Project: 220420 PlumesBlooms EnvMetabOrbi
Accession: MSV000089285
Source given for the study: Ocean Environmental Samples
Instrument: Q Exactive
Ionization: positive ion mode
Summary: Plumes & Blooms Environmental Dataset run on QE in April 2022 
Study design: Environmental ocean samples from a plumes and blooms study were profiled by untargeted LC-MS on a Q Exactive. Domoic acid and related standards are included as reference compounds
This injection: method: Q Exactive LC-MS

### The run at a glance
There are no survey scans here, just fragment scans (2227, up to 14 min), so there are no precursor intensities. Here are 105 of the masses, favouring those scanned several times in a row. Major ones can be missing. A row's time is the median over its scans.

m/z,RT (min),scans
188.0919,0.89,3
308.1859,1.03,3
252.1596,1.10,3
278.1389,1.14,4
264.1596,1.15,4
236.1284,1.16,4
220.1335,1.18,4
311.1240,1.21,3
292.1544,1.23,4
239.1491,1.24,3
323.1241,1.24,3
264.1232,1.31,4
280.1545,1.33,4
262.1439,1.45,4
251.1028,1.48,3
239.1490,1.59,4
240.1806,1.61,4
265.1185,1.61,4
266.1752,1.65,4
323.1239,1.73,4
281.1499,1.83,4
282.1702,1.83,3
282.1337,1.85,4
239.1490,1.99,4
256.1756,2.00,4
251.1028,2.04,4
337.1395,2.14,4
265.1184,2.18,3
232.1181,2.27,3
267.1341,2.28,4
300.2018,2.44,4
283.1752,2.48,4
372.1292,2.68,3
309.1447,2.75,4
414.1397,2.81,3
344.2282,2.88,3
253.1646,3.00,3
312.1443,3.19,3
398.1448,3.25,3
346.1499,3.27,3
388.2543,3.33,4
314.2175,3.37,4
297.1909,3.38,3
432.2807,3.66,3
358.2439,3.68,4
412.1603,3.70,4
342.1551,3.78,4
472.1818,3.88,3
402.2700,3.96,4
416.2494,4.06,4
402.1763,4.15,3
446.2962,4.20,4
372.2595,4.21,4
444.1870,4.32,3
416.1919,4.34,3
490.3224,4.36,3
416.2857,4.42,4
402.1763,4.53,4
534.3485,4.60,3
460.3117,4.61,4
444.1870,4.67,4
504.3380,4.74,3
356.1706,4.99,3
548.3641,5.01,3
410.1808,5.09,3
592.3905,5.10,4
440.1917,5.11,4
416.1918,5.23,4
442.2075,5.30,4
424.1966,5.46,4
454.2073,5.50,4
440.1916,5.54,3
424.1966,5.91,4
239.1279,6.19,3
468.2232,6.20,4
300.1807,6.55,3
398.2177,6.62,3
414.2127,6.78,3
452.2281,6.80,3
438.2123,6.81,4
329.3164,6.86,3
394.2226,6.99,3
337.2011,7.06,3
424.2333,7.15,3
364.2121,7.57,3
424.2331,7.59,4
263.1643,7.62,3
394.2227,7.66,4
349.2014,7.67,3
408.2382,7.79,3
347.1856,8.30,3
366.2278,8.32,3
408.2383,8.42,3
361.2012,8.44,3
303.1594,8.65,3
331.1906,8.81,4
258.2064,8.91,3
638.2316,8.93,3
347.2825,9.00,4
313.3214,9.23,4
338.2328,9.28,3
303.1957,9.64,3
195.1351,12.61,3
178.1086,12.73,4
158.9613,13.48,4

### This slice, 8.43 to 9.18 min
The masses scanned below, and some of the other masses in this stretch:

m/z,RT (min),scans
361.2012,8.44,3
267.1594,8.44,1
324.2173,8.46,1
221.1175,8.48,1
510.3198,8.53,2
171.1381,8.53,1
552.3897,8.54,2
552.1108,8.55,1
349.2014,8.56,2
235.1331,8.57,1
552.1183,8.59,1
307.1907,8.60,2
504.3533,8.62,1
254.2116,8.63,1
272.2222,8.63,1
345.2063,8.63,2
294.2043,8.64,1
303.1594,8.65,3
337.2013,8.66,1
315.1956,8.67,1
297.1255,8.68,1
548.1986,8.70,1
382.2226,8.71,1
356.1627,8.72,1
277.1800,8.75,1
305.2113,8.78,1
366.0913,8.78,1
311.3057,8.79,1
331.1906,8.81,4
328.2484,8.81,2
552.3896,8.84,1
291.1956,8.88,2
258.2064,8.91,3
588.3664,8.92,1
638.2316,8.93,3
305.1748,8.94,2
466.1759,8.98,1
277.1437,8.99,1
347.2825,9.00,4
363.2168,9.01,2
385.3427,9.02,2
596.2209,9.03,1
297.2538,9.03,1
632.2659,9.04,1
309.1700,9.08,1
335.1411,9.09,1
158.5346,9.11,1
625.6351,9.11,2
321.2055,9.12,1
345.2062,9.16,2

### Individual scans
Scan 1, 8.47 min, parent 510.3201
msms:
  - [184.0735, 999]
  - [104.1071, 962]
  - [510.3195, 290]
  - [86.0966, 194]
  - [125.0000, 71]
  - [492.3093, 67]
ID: A weak lead: LPC 16:1;O, C24H48NO8P, [M+H]+. Confidence 0.95.
Peak assignments: 86.0966 C5H12N+ | 104.1071 C5H14NO+ | 125.0000 C2H6O4P+ | 184.0735 C5H15NO4P+ | 492.3093 C24H47NO7P+ loss of H2O | 510.3195 C24H49NO8P+ (precursor)

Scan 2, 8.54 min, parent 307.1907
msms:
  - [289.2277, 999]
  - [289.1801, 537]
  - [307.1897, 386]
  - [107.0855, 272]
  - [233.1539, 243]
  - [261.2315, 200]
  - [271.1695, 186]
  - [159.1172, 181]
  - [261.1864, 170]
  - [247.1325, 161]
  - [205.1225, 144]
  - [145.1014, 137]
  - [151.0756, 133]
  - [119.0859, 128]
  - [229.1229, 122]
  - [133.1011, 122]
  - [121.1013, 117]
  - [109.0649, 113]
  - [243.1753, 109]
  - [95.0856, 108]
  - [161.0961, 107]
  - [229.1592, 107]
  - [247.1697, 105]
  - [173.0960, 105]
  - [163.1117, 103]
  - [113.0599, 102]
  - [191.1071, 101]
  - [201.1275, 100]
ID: Ion formula C18H27O4+; adduct and structure open. Confidence 1.00.
Peak assignments: 95.0856 C7H11+ | 107.0855 C8H11+ | 109.0649 C7H9O+ | 113.0599 C6H9O2+ | 119.0859 C9H11+ | 121.1013 C9H13+ | 133.1011 C10H13+ | 145.1014 C11H13+ | 151.0756 C9H11O2+ | 159.1172 C12H15+ | 161.0961 C11H13O+ | 163.1117 C11H15O+ | 173.0960 C12H13O+ | 191.1071 C12H15O2+ | 201.1275 C14H17O+ | 205.1225 C13H17O2+ | 229.1229 C15H17O2+ | 229.1592 C16H21O+ loss of C2H6O3 | 233.1539 C15H21O2+ loss of C3H6O2 | 243.1753 C17H23O+ loss of CH2O2 + H2O | 247.1325 C15H19O3+ loss of C3H8O | 247.1697 C16H23O2+ loss of C2H4O2 | 271.1695 C18H23O2+ loss of 2 H2O | 289.1801 C18H25O3+ loss of H2O | 307.1897 C18H27O4+ (precursor)

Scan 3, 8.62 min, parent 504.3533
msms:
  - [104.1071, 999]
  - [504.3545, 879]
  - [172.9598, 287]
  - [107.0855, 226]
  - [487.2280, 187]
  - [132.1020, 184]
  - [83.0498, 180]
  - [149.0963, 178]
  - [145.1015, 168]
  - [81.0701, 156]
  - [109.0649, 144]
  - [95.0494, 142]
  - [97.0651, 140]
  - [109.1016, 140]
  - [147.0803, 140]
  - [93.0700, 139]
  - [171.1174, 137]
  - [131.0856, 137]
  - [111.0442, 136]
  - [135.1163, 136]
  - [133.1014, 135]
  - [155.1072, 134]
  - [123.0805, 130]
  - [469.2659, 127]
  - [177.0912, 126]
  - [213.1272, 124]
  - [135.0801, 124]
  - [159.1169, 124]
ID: Candidate ion formulas, none certain: C26H50NO8+ 0.57. If C26H50NO8+: assigned product ions: 213.1272 C15H17O+, 177.0912 C11H13O2+, 171.1174 C13H15+, 159.1169 C12H15+, 155.1072 C9H15O2+, 149.0963 C10H13O+, 147.0803 C10H11O+, 145.1015 C11H13+, 135.1163 C10H15+, 135.0801 C9H11O+, 133.1014 C10H13+, 132.1020 C6H14NO2+, 131.0856 C10H11+, 123.0805 C8H11O+, 111.0442 C6H7O2+, 109.1016 C8H13+, 109.0649 C7H9O+, 107.0855 C8H11+, 104.1071 C5H14NO+, 97.0651 C6H9O+, 95.0494 C6H7O+, 93.0700 C7H9+, 83.0498 C5H7O+, 81.0701 C6H9+.

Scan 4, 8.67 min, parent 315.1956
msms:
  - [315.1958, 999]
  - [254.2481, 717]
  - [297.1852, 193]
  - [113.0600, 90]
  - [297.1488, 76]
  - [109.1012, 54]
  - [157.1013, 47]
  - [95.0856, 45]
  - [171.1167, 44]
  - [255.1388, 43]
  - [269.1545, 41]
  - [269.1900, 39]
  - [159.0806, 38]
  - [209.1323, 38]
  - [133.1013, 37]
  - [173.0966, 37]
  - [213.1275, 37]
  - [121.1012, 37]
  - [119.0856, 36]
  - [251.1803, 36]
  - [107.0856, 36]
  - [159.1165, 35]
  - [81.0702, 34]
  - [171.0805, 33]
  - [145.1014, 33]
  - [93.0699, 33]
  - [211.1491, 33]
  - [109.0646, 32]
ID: Ion formula C20H27O3+; adduct and structure open.

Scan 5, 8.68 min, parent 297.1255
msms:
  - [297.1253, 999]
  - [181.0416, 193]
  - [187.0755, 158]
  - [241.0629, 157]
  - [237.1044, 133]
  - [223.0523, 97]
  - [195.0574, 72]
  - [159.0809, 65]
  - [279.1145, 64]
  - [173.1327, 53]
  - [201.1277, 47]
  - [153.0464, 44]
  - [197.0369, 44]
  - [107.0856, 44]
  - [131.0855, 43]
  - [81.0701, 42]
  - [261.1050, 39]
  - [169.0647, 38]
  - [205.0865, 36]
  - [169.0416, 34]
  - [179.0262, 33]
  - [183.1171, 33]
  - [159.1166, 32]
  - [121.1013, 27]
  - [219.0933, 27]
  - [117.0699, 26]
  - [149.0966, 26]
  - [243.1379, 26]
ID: Best ion formula, uncertain: C16H22ClO3+. Confidence 0.65.
Peak assignments: 81.0701 C6H9+ | 107.0856 C8H11+ | 117.0699 C9H9+ | 121.1013 C9H13+ | 131.0855 C10H11+ | 149.0966 C10H13O+ | 153.0464 C9H10Cl+ | 159.0809 C11H11O+ | 159.1166 C12H15+ | 169.0416 C9H10ClO+ | 173.1327 C13H17+ | 179.0262 C10H8ClO+ | 181.0416 C10H10ClO+ | 183.1171 C14H15+ | 195.0574 C11H12ClO+ | 197.0369 C10H10ClO2+ | 201.1277 C14H17O+ loss of C2H5ClO2 | 205.0865 C12H13O3+ loss of C4H9Cl | 219.0933 C14H16Cl+ loss of C2H6O3 | 223.0523 C12H12ClO2+ loss of C4H10O | 237.1044 C14H18ClO+ loss of C2H4O2 | 241.0629 C12H14ClO3+ loss of C4H8 | 243.1379 C16H19O2+ | 261.1050 C16H18ClO+ loss of 2 H2O | 279.1145 C16H20ClO2+ loss of H2O | 297.1253 C16H22ClO3+ (precursor)

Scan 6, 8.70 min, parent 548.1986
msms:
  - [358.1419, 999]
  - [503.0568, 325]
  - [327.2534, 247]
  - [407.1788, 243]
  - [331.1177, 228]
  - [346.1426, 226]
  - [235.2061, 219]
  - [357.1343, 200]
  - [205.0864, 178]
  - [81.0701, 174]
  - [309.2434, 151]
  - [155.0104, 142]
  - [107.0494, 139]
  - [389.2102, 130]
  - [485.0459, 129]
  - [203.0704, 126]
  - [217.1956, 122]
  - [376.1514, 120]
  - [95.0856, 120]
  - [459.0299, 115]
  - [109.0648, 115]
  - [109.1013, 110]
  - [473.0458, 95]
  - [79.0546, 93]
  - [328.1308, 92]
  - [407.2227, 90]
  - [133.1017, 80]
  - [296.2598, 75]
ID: Neutral losses: C2H8NO4P to 407.1788. By mass alone: 133.1017 C10H13+, 109.1013 C8H13+, 109.0648 C7H9O+, 107.0494 C7H7O+, 95.0856 C7H11+, 81.0701 C6H9+, 79.0546 C6H7+.

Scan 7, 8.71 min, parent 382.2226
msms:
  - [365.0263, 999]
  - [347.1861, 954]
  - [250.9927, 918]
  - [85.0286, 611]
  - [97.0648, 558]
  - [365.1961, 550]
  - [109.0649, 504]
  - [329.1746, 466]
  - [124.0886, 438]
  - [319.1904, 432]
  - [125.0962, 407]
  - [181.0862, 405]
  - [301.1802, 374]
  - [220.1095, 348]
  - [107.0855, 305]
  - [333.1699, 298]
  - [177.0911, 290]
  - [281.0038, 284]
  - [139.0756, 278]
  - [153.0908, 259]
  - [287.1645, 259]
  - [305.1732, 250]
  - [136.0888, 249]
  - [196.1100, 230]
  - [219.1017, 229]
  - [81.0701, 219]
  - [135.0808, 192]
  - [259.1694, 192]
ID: Ion C20H32NO6+, likely [M+NH4]+ of C20H28O6; structure open. Confidence 0.99. Class: Prenol lipids.
Peak assignments: 81.0701 C6H9+ | 85.0286 C4H5O2+ | 97.0648 C6H9O+ | 107.0855 C8H11+ | 109.0649 C7H9O+ | 125.0962 C8H13O+ | 135.0808 C9H11O+ | 136.0888 C9H12O+• | 139.0756 C8H11O2+ | 153.0908 C9H13O2+ | 177.0911 C11H13O2+ | 181.0862 C10H13O3+ | 196.1100 C11H16O3+• | 219.1017 C13H15O3+ | 220.1095 C13H16O3+• | 259.1694 C17H23O2+ | 287.1645 C18H23O3+ | 301.1802 C19H25O3+ | 319.1904 C19H27O4+ loss of CH5NO2 | 329.1746 C20H25O4+ loss of 2 H2O + NH3 | 333.1699 C19H25O5+ | 347.1861 C20H27O5+ loss of H2O + NH3 | 365.1961 C20H29O6+ loss of NH3

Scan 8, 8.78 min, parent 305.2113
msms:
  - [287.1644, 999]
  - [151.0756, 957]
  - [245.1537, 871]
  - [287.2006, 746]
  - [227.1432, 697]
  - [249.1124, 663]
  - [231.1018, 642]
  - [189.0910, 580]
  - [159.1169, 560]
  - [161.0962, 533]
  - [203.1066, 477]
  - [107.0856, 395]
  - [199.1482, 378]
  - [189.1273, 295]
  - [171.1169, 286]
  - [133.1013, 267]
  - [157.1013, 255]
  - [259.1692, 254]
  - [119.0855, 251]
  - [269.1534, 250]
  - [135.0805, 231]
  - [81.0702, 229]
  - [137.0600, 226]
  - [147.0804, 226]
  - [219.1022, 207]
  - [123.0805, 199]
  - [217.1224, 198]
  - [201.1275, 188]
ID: Ion formula C19H29O3+; adduct and structure open. Confidence 1.00.
Peak assignments: 81.0702 C6H9+ | 107.0856 C8H11+ | 119.0855 C9H11+ | 123.0805 C8H11O+ | 133.1013 C10H13+ | 135.0805 C9H11O+ | 137.0600 C8H9O2+ | 147.0804 C10H11O+ | 151.0756 C9H11O2+ | 157.1013 C12H13+ | 159.1169 C12H15+ | 161.0962 C11H13O+ | 171.1169 C13H15+ | 189.0910 C12H13O2+ | 189.1273 C13H17O+ | 199.1482 C15H19+ | 201.1275 C14H17O+ | 203.1066 C13H15O2+ | 217.1224 C14H17O2+ loss of C5H12O | 219.1022 C13H15O3+ loss of C6H14 | 227.1432 C16H19O+ | 245.1537 C16H21O2+ loss of C3H8O | 259.1692 C17H23O2+ loss of C2H6O | 287.2006 C19H27O2+ loss of H2O

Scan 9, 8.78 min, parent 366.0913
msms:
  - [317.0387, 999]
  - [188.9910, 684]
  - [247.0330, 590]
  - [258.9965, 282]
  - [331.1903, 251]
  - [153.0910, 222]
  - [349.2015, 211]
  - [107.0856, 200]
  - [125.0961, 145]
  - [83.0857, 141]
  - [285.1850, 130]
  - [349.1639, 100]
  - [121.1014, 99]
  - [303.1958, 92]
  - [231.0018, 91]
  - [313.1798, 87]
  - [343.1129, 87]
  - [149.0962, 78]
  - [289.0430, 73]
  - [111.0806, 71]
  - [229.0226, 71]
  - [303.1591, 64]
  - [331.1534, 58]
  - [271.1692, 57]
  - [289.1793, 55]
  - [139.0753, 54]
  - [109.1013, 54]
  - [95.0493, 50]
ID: Best ion formula, uncertain: C14H25BrNO5+. Confidence 0.56.
Peak assignments: 83.0857 C6H11+ | 95.0493 C6H7O+ | 107.0856 C8H11+ | 109.1013 C8H13+ | 111.0806 C7H11O+ | 121.1014 C9H13+ | 125.0961 C8H13O+ | 139.0753 C8H11O2+ | 149.0962 C10H13O+ | 153.0910 C9H13O2+ | 188.9910 C7H10BrO+ | 229.0226 C10H14BrO+ | 231.0018 C9H12BrO2+ | 247.0330 C10H16BrO2+ | 289.0430 C12H18BrO3+ loss of C2H7NO2 | 317.0387 C13H18BrO4+

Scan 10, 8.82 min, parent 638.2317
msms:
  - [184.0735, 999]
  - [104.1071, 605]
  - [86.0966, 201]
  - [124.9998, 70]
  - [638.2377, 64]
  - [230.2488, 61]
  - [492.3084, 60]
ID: Candidate ion formulas, none certain: C30H37N3NaO11+ 0.09. By mass alone: 104.1071 C5H14NO+, 86.0966 C5H12N+. Often a marker: 104.1071 (choline); isomers are possible.

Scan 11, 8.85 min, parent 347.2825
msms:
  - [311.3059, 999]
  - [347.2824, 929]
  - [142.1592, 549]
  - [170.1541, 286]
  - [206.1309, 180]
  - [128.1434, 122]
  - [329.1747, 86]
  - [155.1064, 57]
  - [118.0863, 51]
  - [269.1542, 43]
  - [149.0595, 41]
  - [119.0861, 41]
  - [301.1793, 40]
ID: Candidate ion formulas, none certain: C19H40ClN2O+ 0.11. Neutral losses: HCl to 311.3059. By mass alone: 170.1541 C10H20NO+, 142.1592 C9H20N+, 128.1434 C8H18N+, 118.0863 C5H12NO2+.

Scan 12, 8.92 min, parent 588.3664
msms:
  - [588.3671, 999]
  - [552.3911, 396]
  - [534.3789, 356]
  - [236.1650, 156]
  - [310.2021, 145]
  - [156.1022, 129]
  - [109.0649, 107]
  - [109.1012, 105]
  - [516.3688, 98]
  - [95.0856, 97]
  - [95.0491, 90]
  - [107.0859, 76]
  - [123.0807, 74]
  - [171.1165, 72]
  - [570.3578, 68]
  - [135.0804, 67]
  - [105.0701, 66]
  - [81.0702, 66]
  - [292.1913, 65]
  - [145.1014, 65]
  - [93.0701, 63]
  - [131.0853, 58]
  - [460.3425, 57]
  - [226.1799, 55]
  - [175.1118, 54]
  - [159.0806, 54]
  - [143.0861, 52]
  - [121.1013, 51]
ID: Neutral losses: HCl to 552.3911. By mass alone: 171.1165 C13H15+, 156.1022 C8H14NO2+, 145.1014 C11H13+, 143.0861 C11H11+, 135.0804 C9H11O+, 131.0853 C10H11+, 123.0807 C8H11O+, 121.1013 C9H13+, 109.1012 C8H13+, 109.0649 C7H9O+, 107.0859 C8H11+, 105.0701 C8H9+, 95.0856 C7H11+, 95.0491 C6H7O+, 93.0701 C7H9+, 81.0702 C6H9+.

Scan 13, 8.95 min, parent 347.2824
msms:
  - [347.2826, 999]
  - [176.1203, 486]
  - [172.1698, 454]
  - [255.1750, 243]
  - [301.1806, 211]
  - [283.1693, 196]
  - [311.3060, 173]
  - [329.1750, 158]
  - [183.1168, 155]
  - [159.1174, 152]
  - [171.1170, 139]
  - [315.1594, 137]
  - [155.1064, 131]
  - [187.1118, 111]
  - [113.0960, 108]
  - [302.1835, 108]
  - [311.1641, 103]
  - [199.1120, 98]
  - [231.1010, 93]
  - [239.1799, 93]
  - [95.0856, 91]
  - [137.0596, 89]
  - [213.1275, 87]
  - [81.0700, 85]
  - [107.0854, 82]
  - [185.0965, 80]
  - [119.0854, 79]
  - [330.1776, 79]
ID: Neutral losses: HCl to 311.3060. By mass alone: 172.1698 C10H22NO+, 119.0854 C9H11+, 113.0960 C7H13O+, 107.0854 C8H11+, 95.0856 C7H11+, 81.0700 C6H9+.

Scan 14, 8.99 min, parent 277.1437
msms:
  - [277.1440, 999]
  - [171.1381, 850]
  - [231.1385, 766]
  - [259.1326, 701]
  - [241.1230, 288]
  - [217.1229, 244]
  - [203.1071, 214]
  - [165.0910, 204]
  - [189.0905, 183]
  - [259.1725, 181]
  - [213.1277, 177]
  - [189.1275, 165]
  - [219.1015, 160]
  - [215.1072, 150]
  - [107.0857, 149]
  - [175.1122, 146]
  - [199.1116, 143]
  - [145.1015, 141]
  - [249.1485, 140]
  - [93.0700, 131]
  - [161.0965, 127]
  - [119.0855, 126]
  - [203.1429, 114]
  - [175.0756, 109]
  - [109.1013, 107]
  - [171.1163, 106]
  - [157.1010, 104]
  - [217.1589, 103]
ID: Ion formula C16H21O4+; adduct and structure open. Confidence 1.00.
Peak assignments: 93.0700 C7H9+ | 107.0857 C8H11+ | 109.1013 C8H13+ | 119.0855 C9H11+ | 145.1015 C11H13+ | 157.1010 C12H13+ | 161.0965 C11H13O+ | 165.0910 C10H13O2+ | 171.1163 C13H15+ | 175.0756 C11H11O2+ | 175.1122 C12H15O+ | 189.0905 C12H13O2+ loss of C4H8O2 | 189.1275 C13H17O+ loss of C3H4O3 | 199.1116 C14H15O+ loss of C2H6O3 | 203.1071 C13H15O2+ loss of C3H6O2 | 203.1429 C14H19O+ loss of C2H2O3 | 213.1277 C15H17O+ loss of CH2O2 + H2O | 215.1072 C14H15O2+ loss of C2H6O2 | 217.1229 C14H17O2+ loss of C2H4O2 | 219.1015 C13H15O3+ loss of C3H6O | 231.1385 C15H19O2+ loss of CH2O2 | 241.1230 C16H17O2+ loss of 2 H2O | 249.1485 C15H21O3+ loss of CO | 259.1326 C16H19O3+ loss of H2O | 277.1440 C16H21O4+ (precursor)

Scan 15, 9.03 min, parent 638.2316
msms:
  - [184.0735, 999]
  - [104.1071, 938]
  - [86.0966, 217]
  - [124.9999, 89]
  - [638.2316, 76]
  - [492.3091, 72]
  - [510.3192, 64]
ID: By mass alone: 104.1071 C5H14NO+, 86.0966 C5H12N+. Often a marker: 104.1071 (choline); isomers are possible.

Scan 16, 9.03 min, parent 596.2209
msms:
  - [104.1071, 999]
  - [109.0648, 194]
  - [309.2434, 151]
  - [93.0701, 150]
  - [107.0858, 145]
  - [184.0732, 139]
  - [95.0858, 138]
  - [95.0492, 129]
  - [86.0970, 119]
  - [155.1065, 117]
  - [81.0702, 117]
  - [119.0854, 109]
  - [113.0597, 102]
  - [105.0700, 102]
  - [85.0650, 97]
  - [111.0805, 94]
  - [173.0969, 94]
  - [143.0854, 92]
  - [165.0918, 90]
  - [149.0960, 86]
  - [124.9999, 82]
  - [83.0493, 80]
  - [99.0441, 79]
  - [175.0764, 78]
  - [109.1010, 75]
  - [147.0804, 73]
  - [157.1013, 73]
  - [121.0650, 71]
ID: By mass alone: 157.1013 C12H13+, 155.1065 C9H15O2+, 149.0960 C10H13O+, 147.0804 C10H11O+, 143.0854 C11H11+, 121.0650 C8H9O+, 119.0854 C9H11+, 113.0597 C6H9O2+, 111.0805 C7H11O+, 109.1010 C8H13+, 109.0648 C7H9O+, 107.0858 C8H11+, 105.0700 C8H9+, 104.1071 C5H14NO+, 99.0441 C5H7O2+, 95.0858 C7H11+, 95.0492 C6H7O+, 93.0701 C7H9+, 86.0970 C5H12N+, 85.0650 C5H9O+, 83.0493 C5H7O+, 81.0702 C6H9+. Often a marker: 104.1071 (choline); isomers are possible.

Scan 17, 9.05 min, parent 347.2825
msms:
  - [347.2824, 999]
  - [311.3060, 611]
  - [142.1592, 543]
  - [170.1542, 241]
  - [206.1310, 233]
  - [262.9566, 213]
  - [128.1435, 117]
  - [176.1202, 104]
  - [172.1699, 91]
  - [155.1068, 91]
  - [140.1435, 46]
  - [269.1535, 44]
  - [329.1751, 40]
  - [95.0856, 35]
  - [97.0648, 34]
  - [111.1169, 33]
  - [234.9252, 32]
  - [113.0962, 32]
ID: Neutral losses: HCl to 311.3060. By mass alone: 172.1699 C10H22NO+, 170.1542 C10H20NO+, 142.1592 C9H20N+, 140.1435 C9H18N+, 128.1435 C8H18N+, 113.0962 C7H13O+, 111.1169 C8H15+, 97.0648 C6H9O+, 95.0856 C7H11+.

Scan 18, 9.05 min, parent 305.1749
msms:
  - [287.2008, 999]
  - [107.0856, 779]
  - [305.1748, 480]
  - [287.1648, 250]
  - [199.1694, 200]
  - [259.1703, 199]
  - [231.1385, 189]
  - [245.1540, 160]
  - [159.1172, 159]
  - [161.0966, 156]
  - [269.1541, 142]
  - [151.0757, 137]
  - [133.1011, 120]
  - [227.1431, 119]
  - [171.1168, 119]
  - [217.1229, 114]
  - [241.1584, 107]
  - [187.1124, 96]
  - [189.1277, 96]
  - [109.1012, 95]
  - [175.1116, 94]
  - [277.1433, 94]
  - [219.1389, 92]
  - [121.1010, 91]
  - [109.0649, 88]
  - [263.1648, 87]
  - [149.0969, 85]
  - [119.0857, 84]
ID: Ion formula C18H25O4+; adduct and structure open. Confidence 1.00.
Peak assignments: 107.0856 C8H11+ | 109.0649 C7H9O+ | 109.1012 C8H13+ | 119.0857 C9H11+ | 121.1010 C9H13+ | 133.1011 C10H13+ | 149.0969 C10H13O+ | 151.0757 C9H11O2+ | 159.1172 C12H15+ | 161.0966 C11H13O+ | 171.1168 C13H15+ | 175.1116 C12H15O+ | 187.1124 C13H15O+ | 189.1277 C13H17O+ | 217.1229 C14H17O2+ loss of C4H8O2 | 219.1389 C14H19O2+ loss of C4H6O2 | 227.1431 C16H19O+ loss of C2H6O3 | 231.1385 C15H19O2+ loss of C3H6O2 | 241.1584 C17H21O+ loss of CH2O2 + H2O | 245.1540 C16H21O2+ loss of C2H4O2 | 259.1703 C17H23O2+ loss of CH2O2 | 263.1648 C16H23O3+ loss of C2H2O | 269.1541 C18H21O2+ loss of 2 H2O | 277.1433 C16H21O4+ loss of C2H4 | 287.1648 C18H23O3+ loss of H2O | 305.1748 C18H25O4+ (precursor)

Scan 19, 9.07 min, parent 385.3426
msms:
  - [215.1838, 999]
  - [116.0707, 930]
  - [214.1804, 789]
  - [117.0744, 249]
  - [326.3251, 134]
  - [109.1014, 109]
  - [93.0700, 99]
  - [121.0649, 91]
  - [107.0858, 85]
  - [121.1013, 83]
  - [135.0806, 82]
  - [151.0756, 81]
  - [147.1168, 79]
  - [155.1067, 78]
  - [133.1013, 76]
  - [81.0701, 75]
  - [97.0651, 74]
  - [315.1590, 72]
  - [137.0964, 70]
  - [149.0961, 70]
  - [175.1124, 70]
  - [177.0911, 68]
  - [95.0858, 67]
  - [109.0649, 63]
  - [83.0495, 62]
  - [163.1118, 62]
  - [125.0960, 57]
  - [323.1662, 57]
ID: Ion C22H45N2O3+, likely [M+H]+ of C22H44N2O3; structure open. This scan alone may not settle the call. Confidence 0.88.
Peak assignments: 81.0701 C6H9+ | 83.0495 C5H7O+ | 93.0700 C7H9+ | 95.0858 C7H11+ | 97.0651 C6H9O+ | 107.0858 C8H11+ | 109.0649 C7H9O+ | 109.1014 C8H13+ | 116.0707 C5H10NO2+ | 121.0649 C8H9O+ | 121.1013 C9H13+ | 125.0960 C8H13O+ | 133.1013 C10H13+ | 135.0806 C9H11O+ | 137.0964 C9H13O+ | 147.1168 C11H15+ | 149.0961 C10H13O+ | 151.0756 C9H11O2+ | 155.1067 C9H15O2+ | 163.1118 C11H15O+ | 175.1124 C12H15O+ | 177.0911 C11H13O2+ | 214.1804 C12H24NO2+

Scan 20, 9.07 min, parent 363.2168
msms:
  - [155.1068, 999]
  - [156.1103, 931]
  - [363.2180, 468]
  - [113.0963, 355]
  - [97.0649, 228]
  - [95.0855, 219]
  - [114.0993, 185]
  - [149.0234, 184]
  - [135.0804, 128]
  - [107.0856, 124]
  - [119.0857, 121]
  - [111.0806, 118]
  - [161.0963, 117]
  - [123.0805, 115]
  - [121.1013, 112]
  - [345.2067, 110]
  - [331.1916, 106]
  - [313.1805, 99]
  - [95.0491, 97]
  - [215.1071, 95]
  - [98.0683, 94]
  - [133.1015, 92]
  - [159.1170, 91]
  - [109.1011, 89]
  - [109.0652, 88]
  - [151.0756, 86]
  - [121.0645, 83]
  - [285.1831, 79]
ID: Ion C21H31O5+, likely [M+H]+ of C21H30O5; structure open. Confidence 0.74.
Peak assignments: 95.0491 C6H7O+ | 95.0855 C7H11+ | 97.0649 C6H9O+ | 107.0856 C8H11+ | 109.0652 C7H9O+ | 109.1011 C8H13+ | 111.0806 C7H11O+ | 113.0963 C7H13O+ | 119.0857 C9H11+ | 121.0645 C8H9O+ | 121.1013 C9H13+ | 123.0805 C8H11O+ | 133.1015 C10H13+ | 135.0804 C9H11O+ | 149.0234 C8H5O3+ | 151.0756 C9H11O2+ | 155.1068 C9H15O2+ | 159.1170 C12H15+ | 161.0963 C11H13O+ | 215.1071 C14H15O2+ | 313.1805 C20H25O3+ | 331.1916 C20H27O4+ loss of CH4O | 345.2067 C21H29O4+ loss of H2O | 363.2180 C21H31O5+ (precursor)

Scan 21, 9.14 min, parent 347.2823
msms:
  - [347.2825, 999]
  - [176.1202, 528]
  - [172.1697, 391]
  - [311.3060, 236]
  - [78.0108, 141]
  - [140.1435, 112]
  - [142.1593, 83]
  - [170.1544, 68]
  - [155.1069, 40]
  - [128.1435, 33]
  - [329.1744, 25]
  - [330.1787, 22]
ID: Neutral losses: HCl to 311.3060. By mass alone: 172.1697 C10H22NO+, 170.1544 C10H20NO+, 142.1593 C9H20N+, 140.1435 C9H18N+, 128.1435 C8H18N+.

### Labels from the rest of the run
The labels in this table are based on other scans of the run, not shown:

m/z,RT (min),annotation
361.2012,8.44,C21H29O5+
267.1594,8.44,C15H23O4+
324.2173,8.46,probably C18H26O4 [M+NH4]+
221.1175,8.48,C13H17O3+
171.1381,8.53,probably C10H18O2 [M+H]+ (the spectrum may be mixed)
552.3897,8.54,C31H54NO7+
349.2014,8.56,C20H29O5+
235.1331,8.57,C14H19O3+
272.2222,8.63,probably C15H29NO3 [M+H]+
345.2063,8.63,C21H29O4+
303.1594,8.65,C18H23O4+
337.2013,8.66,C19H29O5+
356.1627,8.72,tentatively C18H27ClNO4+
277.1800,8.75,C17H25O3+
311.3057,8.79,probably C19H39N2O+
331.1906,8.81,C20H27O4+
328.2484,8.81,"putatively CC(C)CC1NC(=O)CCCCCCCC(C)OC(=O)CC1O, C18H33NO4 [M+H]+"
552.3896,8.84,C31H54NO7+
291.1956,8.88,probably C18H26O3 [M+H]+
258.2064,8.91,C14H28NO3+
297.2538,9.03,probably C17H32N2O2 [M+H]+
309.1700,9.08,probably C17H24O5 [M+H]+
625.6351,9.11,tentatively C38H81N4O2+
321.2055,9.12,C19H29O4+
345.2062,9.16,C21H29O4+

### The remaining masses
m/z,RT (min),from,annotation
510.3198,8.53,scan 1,"tentatively LPC 16:1;O, C24H48NO8P [M+H]+"
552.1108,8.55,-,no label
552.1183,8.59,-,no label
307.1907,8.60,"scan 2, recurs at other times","C18H27O4+ (perhaps background, or a peak's tail)"
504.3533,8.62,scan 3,no label
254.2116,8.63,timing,probably [M+H-H2O]+ of the molecule that gives 272.2222 (C15H29NO3)
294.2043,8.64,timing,probably [M+Na]+ of the molecule that gives 272.2222 (C15H29NO3)
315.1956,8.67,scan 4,probably C20H27O3+
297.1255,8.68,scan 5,tentatively C16H22ClO3+
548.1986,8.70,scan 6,no label
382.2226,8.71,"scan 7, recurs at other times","probably C20H28O6 [M+NH4]+ (perhaps background, or a peak's tail)"
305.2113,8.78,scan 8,C19H29O3+
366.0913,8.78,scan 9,tentatively C14H25BrNO5+
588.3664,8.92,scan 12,no label
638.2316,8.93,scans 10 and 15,no label
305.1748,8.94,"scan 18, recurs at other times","C18H25O4+ (perhaps background, or a peak's tail)"
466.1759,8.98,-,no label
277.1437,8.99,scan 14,C16H21O4+
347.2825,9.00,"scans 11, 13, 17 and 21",no label
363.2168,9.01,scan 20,probably C21H30O5 [M+H]+
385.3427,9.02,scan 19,probably C22H44N2O3 [M+H]+
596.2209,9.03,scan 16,no label
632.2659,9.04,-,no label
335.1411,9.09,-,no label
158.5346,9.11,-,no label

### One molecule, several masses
- At 8.63 min, 3 masses probably come from one molecule, C15H29NO3: 272.2222 [M+H]+, 294.2043 [M+Na]+ and 254.2116 [M+H-H2O]+.